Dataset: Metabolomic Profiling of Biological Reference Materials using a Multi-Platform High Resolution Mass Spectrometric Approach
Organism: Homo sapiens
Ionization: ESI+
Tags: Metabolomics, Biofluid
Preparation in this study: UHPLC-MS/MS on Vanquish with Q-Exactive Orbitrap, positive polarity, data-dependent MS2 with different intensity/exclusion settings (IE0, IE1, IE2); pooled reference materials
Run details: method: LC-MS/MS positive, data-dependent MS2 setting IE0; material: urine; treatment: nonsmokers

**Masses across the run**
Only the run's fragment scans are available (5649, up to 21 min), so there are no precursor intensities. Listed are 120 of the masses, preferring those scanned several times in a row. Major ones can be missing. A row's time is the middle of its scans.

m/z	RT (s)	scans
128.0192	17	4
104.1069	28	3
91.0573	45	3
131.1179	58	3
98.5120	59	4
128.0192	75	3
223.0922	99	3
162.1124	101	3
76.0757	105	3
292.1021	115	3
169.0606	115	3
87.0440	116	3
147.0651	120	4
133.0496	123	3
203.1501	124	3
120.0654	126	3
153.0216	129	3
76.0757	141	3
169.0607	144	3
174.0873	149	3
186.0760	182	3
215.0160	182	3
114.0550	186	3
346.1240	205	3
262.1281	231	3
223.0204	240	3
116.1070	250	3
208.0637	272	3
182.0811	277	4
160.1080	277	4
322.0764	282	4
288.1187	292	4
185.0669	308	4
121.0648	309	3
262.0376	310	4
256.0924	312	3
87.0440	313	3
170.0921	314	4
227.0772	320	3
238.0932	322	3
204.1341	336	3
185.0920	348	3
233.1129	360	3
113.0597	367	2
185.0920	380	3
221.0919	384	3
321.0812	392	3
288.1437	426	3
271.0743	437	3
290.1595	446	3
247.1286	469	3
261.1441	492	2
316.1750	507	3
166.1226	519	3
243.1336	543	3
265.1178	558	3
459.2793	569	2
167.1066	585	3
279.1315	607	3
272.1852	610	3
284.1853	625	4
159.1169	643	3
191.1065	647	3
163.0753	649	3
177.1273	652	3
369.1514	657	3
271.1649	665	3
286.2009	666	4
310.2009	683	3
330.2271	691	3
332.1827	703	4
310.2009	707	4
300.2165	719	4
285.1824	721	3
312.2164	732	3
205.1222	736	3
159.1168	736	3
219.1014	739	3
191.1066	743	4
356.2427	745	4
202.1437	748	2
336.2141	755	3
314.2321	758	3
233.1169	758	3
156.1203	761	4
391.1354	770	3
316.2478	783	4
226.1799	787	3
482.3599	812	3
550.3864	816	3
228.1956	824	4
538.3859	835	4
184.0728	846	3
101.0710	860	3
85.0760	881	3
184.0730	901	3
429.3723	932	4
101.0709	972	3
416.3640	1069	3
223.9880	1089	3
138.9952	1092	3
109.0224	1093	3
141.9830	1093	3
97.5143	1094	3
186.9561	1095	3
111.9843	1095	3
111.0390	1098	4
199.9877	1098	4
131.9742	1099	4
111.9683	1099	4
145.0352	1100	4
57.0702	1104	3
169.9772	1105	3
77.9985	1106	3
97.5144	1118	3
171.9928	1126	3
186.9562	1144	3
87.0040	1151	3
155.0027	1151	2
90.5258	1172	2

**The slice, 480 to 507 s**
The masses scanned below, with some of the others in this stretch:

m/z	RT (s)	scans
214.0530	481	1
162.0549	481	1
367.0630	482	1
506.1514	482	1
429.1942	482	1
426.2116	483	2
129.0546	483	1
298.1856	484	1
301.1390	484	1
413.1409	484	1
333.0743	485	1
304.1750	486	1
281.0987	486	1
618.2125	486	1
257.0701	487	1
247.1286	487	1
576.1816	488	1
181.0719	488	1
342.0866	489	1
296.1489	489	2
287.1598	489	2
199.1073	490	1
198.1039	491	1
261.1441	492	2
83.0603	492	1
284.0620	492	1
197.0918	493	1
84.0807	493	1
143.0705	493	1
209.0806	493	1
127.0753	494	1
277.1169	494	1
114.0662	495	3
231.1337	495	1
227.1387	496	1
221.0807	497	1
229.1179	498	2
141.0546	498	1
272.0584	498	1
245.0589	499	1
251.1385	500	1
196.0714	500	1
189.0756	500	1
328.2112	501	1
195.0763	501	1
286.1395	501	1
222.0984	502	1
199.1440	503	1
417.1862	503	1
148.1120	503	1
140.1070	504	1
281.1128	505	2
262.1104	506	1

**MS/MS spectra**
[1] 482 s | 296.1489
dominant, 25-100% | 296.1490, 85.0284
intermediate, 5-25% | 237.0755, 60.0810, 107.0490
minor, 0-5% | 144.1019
Composition C15H22NO5+; not identified further. Likely class: Fatty Acyls.
Peak formulas, by exact mass: 296.1490 = C15H22NO5+ precursor; 237.0755 = C12H13O5+ (C3H9N lost); 107.0490 = C7H7O+; 85.0284 = C4H5O2+; 60.0810 = C3H10N+

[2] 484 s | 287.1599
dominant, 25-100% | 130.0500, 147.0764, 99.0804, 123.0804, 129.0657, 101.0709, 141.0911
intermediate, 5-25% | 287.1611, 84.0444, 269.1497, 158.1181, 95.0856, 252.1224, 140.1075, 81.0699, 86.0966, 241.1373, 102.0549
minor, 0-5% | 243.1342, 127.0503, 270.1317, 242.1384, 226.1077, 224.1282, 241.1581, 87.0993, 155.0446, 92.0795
C13H23N2O5+; most likely C13H22N2O5 as [M+H]+. No structure assigned. Likely class: Carboxylic acids and derivatives.
Peak formulas, by exact mass: 287.1611 = C13H23N2O5+ precursor; 269.1497 = C13H21N2O4+ (H2O lost); 252.1224 = C13H18NO4+ (H2O + NH3 lost); 243.1342 = C11H19N2O4+ (C2H4O lost); 242.1384 = C12H20NO4+ (CH3NO lost); 158.1181 = C8H16NO2+; 147.0764 = C5H11N2O3+; 141.0911 = C8H13O2+; 140.1075 = C8H14NO+; 130.0500 = C5H8NO3+; 129.0657 = C5H9N2O2+; 127.0503 = C5H7N2O2+; 123.0804 = C8H11O+; 102.0549 = C4H8NO2+; 101.0709 = C4H9N2O+; 99.0804 = C6H11O+; 95.0856 = C7H11+; 86.0966 = C5H12N+; 84.0444 = C4H6NO+; 81.0699 = C6H9+

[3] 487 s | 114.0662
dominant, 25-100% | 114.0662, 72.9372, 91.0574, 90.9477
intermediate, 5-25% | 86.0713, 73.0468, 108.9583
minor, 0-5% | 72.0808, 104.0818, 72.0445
Ion formula probably C4H8N3O+. This spectrum alone may not be enough to confirm it. Much of the strong signal is not assigned to this ion.

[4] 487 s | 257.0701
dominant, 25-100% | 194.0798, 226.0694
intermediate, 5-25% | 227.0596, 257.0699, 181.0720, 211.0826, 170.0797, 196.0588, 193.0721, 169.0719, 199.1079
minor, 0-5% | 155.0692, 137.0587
Likely 1,3-dimethyl-7-(methylsulfinylmethyl)purine-2,6-dione, Cn1c(=O)c2c(ncn2C[S+](C)[O-])n(C)c1=O (C9H12N4O3S, [M+H]+). Likely class: Imidazopyrimidines.
Peak formulas, by exact mass: 257.0699 = C9H13N4O3S+ precursor; 227.0596 = C8H11N4O2S+ (CH2O lost); 211.0826 = C8H11N4O3+ (CH2S lost); 194.0798 = C8H10N4O2+•; 193.0721 = C8H9N4O2+ (CH4OS lost); 181.0720 = C7H9N4O2+ (C2H4OS lost); 170.0797 = C6H10N4O2+•; 169.0719 = C6H9N4O2+ (C3H4OS lost)
Candidates for C9H12N4O3S [M+H]+, with the chance of each: 1,3-dimethyl-7-(methylsulfinylmethyl)purine-2,6-dione, Cn1c(=O)c2c(ncn2C[S+](C)[O-])n(C)c1=O: 73%; none of these: 27%

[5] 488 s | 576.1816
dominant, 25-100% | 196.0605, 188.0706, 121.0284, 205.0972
Tentative formulas, best first: C26H30N3O12+ 0.41.

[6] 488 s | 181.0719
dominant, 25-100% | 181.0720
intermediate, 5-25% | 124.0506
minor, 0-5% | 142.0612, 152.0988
Tentatively Theophylline, Cn1c(=O)c2[nH]cnc2n(C)c1=O or a related isomer (C7H8N4O2, [M+H]+).
Peak formulas, by exact mass: 181.0720 = C7H9N4O2+ precursor; 142.0612 = C5H8N3O2+ (C2HN lost); 124.0506 = C5H6N3O+ (C2H3NO lost)
Candidates for C7H8N4O2 [M+H]+, with the chance of each: Theophylline, Cn1c(=O)c2[nH]cnc2n(C)c1=O: 48%; Paraxanthine, Cn1c(O)nc2ncn(C)c2c1=O: 13%; Cn1c2ncnc-2c(O)n(C)c1=O: 9%; none of these: 30%

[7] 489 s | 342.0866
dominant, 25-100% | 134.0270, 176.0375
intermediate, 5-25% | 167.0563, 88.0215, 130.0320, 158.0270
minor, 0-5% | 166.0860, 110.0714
Tentative formulas, best first: C12H16N5O5S+ 0.85. The first would be C12H15N5O5S as [M+H]+. Under C12H16N5O5S+: fragment formulas: 176.0375 C6H10NO3S+, 167.0563 C6H7N4O2+, 166.0860 C9H12NO2+, 158.0270 C6H8NO2S+, 134.0270 C4H8NO2S+, 130.0320 C5H8NOS+, 110.0714 C5H8N3+, 88.0215 C3H6NS+.

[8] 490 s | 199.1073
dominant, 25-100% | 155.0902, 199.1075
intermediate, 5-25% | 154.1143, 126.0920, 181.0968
Composition C9H15N2O3+; not identified further. A better scan would help confirm this. Much of the strong signal is not assigned to this ion.

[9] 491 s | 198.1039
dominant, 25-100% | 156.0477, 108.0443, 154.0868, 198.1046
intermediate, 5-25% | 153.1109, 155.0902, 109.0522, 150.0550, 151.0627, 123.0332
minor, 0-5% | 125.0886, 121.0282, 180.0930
No confident match or formula.

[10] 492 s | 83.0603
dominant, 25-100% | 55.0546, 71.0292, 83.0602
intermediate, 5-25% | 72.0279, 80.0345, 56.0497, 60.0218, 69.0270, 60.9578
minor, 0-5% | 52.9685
C4H7N2+; most likely C4H6N2 as [M+H]+. No structure assigned.

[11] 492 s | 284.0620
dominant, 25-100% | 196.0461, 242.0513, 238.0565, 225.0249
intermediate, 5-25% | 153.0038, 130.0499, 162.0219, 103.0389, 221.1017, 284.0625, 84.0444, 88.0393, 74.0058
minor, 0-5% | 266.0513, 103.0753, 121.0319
Losses from the precursor: C2H2O to 242.0513, CH2O2 to 238.0565. Fragments with one fitting formula: 88.0393 C3H6NO2+, 84.0444 C4H6NO+. Tentative formulas, best first: C9H18NO5S2+ 0.23.

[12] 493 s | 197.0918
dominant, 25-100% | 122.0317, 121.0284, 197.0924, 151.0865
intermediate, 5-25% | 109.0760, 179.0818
Composition C9H13N2O3+; not identified further.

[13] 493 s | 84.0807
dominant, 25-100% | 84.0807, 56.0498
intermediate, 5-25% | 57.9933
Composition C5H10N+; not identified further. A better scan would help confirm this.
Peak formulas, by exact mass: 84.0807 = C5H10N+ precursor; 56.0498 = C3H6N+ (C2H4 lost)
Candidates for C5H11NO [M+H-H2O]+, with the chance of each: Prolinol, OCC1CCCN1: 8%; piperidin-4-ol, OC1CCNCC1: 3%; none of these: 89%

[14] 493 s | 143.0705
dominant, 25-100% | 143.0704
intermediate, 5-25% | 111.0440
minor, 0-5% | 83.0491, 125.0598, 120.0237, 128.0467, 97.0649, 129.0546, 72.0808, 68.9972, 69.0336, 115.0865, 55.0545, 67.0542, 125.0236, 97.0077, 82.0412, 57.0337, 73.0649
C7H11O3+; most likely C7H10O3 as [M+H]+. No structure assigned.
Peak formulas, by exact mass: 143.0704 = C7H11O3+ precursor; 129.0546 = C6H9O3+ (CH2 lost); 125.0598 = C7H9O2+ (H2O lost); 111.0440 = C6H7O2+ (CH4O lost); 97.0649 = C6H9O+ (CH2O2 lost); 83.0491 = C5H7O+ (C2H4O2 lost); 73.0649 = C4H9O+ (C3H2O2 lost); 69.0336 = C4H5O+ (C3H6O2 lost); 68.9972 = C3HO2+ (C4H10O lost); 67.0542 = C5H7+ (C2H4O3 lost); 57.0337 = C3H5O+ (C4H6O2 lost); 55.0545 = C4H7+ (C3H4O3 lost)
Candidates for C7H10O3 [M+H]+, with the chance of each: 4-methoxy-5,5-dimethylfuran-2-one, COC1=CC(=O)OC1(C)C: 14%; 2,3-dimethoxycyclopent-2-en-1-one, COC1=C(OC)C(=O)CC1: 8%; COC1=CC(=O)OCC1C (in silico): 6%; COC1=CC(=O)C(C)(C)O1 (in silico): 3%; COC1=CC(=O)CC(C)O1 (in silico): 3%; none of these: 66%

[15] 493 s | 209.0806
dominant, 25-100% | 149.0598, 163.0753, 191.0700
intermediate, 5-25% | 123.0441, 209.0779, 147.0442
Composition C11H13O4+; not identified further.
Peak formulas, by exact mass: 191.0700 = C11H11O3+ (H2O lost); 163.0753 = C10H11O2+ (CH2O2 lost); 149.0598 = C9H9O2+ (C2H4O2 lost); 147.0442 = C9H7O2+ (C2H6O2 lost); 123.0441 = C7H7O2+ (C4H6O2 lost)

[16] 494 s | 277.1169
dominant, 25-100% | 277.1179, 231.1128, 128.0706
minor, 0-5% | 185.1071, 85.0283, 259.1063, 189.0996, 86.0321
Ion formula probably C14H17N2O4+.
Peak formulas, by exact mass: 277.1179 = C14H17N2O4+ precursor; 231.1128 = C13H15N2O2+ (CH2O2 lost); 185.1071 = C12H13N2+ (C2H4O4 lost); 128.0706 = C6H10NO2+; 85.0283 = C4H5O2+

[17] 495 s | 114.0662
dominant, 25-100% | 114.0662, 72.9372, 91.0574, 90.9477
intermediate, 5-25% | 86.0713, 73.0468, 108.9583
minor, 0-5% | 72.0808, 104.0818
Ion formula probably C4H8N3O+. This spectrum alone may not be enough to confirm it. Much of the strong signal is not assigned to this ion.

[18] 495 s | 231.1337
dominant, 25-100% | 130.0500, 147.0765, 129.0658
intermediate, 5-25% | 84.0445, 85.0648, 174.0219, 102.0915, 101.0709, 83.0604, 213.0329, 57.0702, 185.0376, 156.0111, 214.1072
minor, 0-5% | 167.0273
C10H19N2O4+; most likely C10H18N2O4 as [M+H]+. No structure assigned. Likely class: Carboxylic acids and derivatives.
Peak formulas, by exact mass: 214.1072 = C10H16NO4+ (NH3 lost); 147.0765 = C5H11N2O3+ (C5H8O lost); 130.0500 = C5H8NO3+; 129.0658 = C5H9N2O2+; 102.0915 = C5H12NO+; 101.0709 = C4H9N2O+; 85.0648 = C5H9O+; 84.0445 = C4H6NO+; 83.0604 = C4H7N2+; 57.0702 = C4H9+
Candidates for C10H18N2O4 [M+H]+, with the chance of each: valerylglutamine, CCCCC(=O)NC(CCC(N)=O)C(=O)O: 21%; isovalerylglutamine, CC(C)CC(=O)NC(CCC(N)=O)C(=O)O: 6%; none of these: 73%

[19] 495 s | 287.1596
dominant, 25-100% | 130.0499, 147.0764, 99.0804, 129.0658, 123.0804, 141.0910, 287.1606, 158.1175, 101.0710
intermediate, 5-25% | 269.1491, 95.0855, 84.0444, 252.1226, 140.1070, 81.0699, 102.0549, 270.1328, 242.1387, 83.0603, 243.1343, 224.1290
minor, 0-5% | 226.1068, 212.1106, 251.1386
C13H23N2O5+; most likely C13H22N2O5 as [M+H]+. No structure assigned. Likely class: Carboxylic acids and derivatives.
Peak formulas, by exact mass: 287.1606 = C13H23N2O5+ precursor; 270.1328 = C13H20NO5+ (NH3 lost); 269.1491 = C13H21N2O4+ (H2O lost); 252.1226 = C13H18NO4+ (H2O + NH3 lost); 243.1343 = C11H19N2O4+ (C2H4O lost); 242.1387 = C12H20NO4+ (CH3NO lost); 226.1068 = C11H16NO4+ (C2H7NO lost); 224.1290 = C12H18NO3+ (CH5NO2 lost); 158.1175 = C8H16NO2+; 147.0764 = C5H11N2O3+; 141.0910 = C8H13O2+; 140.1070 = C8H14NO+; 130.0499 = C5H8NO3+; 129.0658 = C5H9N2O2+; 123.0804 = C8H11O+; 102.0549 = C4H8NO2+; 101.0710 = C4H9N2O+; 99.0804 = C6H11O+; 95.0855 = C7H11+; 84.0444 = C4H6NO+; 83.0603 = C4H7N2+; 81.0699 = C6H9+

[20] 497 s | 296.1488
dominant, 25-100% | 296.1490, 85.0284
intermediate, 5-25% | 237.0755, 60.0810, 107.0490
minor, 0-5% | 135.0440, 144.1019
Composition C15H22NO5+; not identified further. Likely class: Fatty Acyls.
Peak formulas, by exact mass: 296.1490 = C15H22NO5+ precursor; 237.0755 = C12H13O5+ (C3H9N lost); 107.0490 = C7H7O+; 85.0284 = C4H5O2+; 60.0810 = C3H10N+

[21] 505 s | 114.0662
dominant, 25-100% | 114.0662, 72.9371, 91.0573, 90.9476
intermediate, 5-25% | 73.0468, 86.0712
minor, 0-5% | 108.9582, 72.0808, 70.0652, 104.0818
Composition C4H8N3O+; not identified further. A better scan would help confirm this.

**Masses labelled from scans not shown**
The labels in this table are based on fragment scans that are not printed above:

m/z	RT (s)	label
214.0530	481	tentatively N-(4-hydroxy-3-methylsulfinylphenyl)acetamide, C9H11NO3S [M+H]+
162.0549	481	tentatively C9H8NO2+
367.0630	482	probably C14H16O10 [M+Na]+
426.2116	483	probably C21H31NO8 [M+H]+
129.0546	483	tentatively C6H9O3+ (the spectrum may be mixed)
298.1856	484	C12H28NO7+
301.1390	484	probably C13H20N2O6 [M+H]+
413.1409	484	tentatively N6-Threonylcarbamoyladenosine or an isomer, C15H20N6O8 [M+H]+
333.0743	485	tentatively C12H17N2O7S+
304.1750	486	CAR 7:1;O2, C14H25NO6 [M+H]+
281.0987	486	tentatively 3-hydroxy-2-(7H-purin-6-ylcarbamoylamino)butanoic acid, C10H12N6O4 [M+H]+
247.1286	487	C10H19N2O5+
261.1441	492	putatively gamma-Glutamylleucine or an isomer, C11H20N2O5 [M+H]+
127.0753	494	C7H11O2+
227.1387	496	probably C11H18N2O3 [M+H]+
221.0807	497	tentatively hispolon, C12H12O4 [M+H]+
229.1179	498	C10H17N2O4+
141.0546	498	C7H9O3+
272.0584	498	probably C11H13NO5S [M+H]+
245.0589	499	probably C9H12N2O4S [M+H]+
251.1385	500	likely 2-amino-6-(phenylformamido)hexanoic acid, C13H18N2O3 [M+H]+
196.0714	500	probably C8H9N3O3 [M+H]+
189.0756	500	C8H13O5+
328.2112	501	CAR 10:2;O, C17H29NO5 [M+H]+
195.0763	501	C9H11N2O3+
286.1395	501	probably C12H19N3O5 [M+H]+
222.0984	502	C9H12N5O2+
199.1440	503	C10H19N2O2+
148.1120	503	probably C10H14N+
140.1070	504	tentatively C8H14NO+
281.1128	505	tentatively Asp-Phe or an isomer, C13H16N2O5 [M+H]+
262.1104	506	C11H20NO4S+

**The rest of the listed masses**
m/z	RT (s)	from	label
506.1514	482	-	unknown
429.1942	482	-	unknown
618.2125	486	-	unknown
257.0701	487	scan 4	likely 1,3-dimethyl-7-(methylsulfinylmethyl)purine-2,6-dione, C9H12N4O3S [M+H]+
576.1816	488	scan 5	unknown
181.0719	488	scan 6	tentatively Theophylline or an isomer, C7H8N4O2 [M+H]+
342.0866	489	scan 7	unknown
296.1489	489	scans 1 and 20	C15H22NO5+
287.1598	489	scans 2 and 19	probably C13H22N2O5 [M+H]+
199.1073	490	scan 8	probably C9H15N2O3+ (the spectrum may be mixed)
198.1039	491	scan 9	unknown
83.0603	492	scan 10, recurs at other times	probably C4H6N2 [M+H]+ (perhaps background, or a peak's tail)
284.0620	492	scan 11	unknown
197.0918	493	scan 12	probably C9H13N2O3+
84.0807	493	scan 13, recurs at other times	probably C5H10N+ (perhaps background, or a peak's tail)
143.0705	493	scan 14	probably C7H10O3 [M+H]+
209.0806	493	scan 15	C11H13O4+
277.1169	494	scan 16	tentatively C14H17N2O4+
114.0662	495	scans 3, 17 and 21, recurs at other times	tentatively C4H8N3O+ (the spectrum may be mixed) (perhaps background, or a peak's tail)
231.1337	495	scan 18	probably C10H18N2O4 [M+H]+
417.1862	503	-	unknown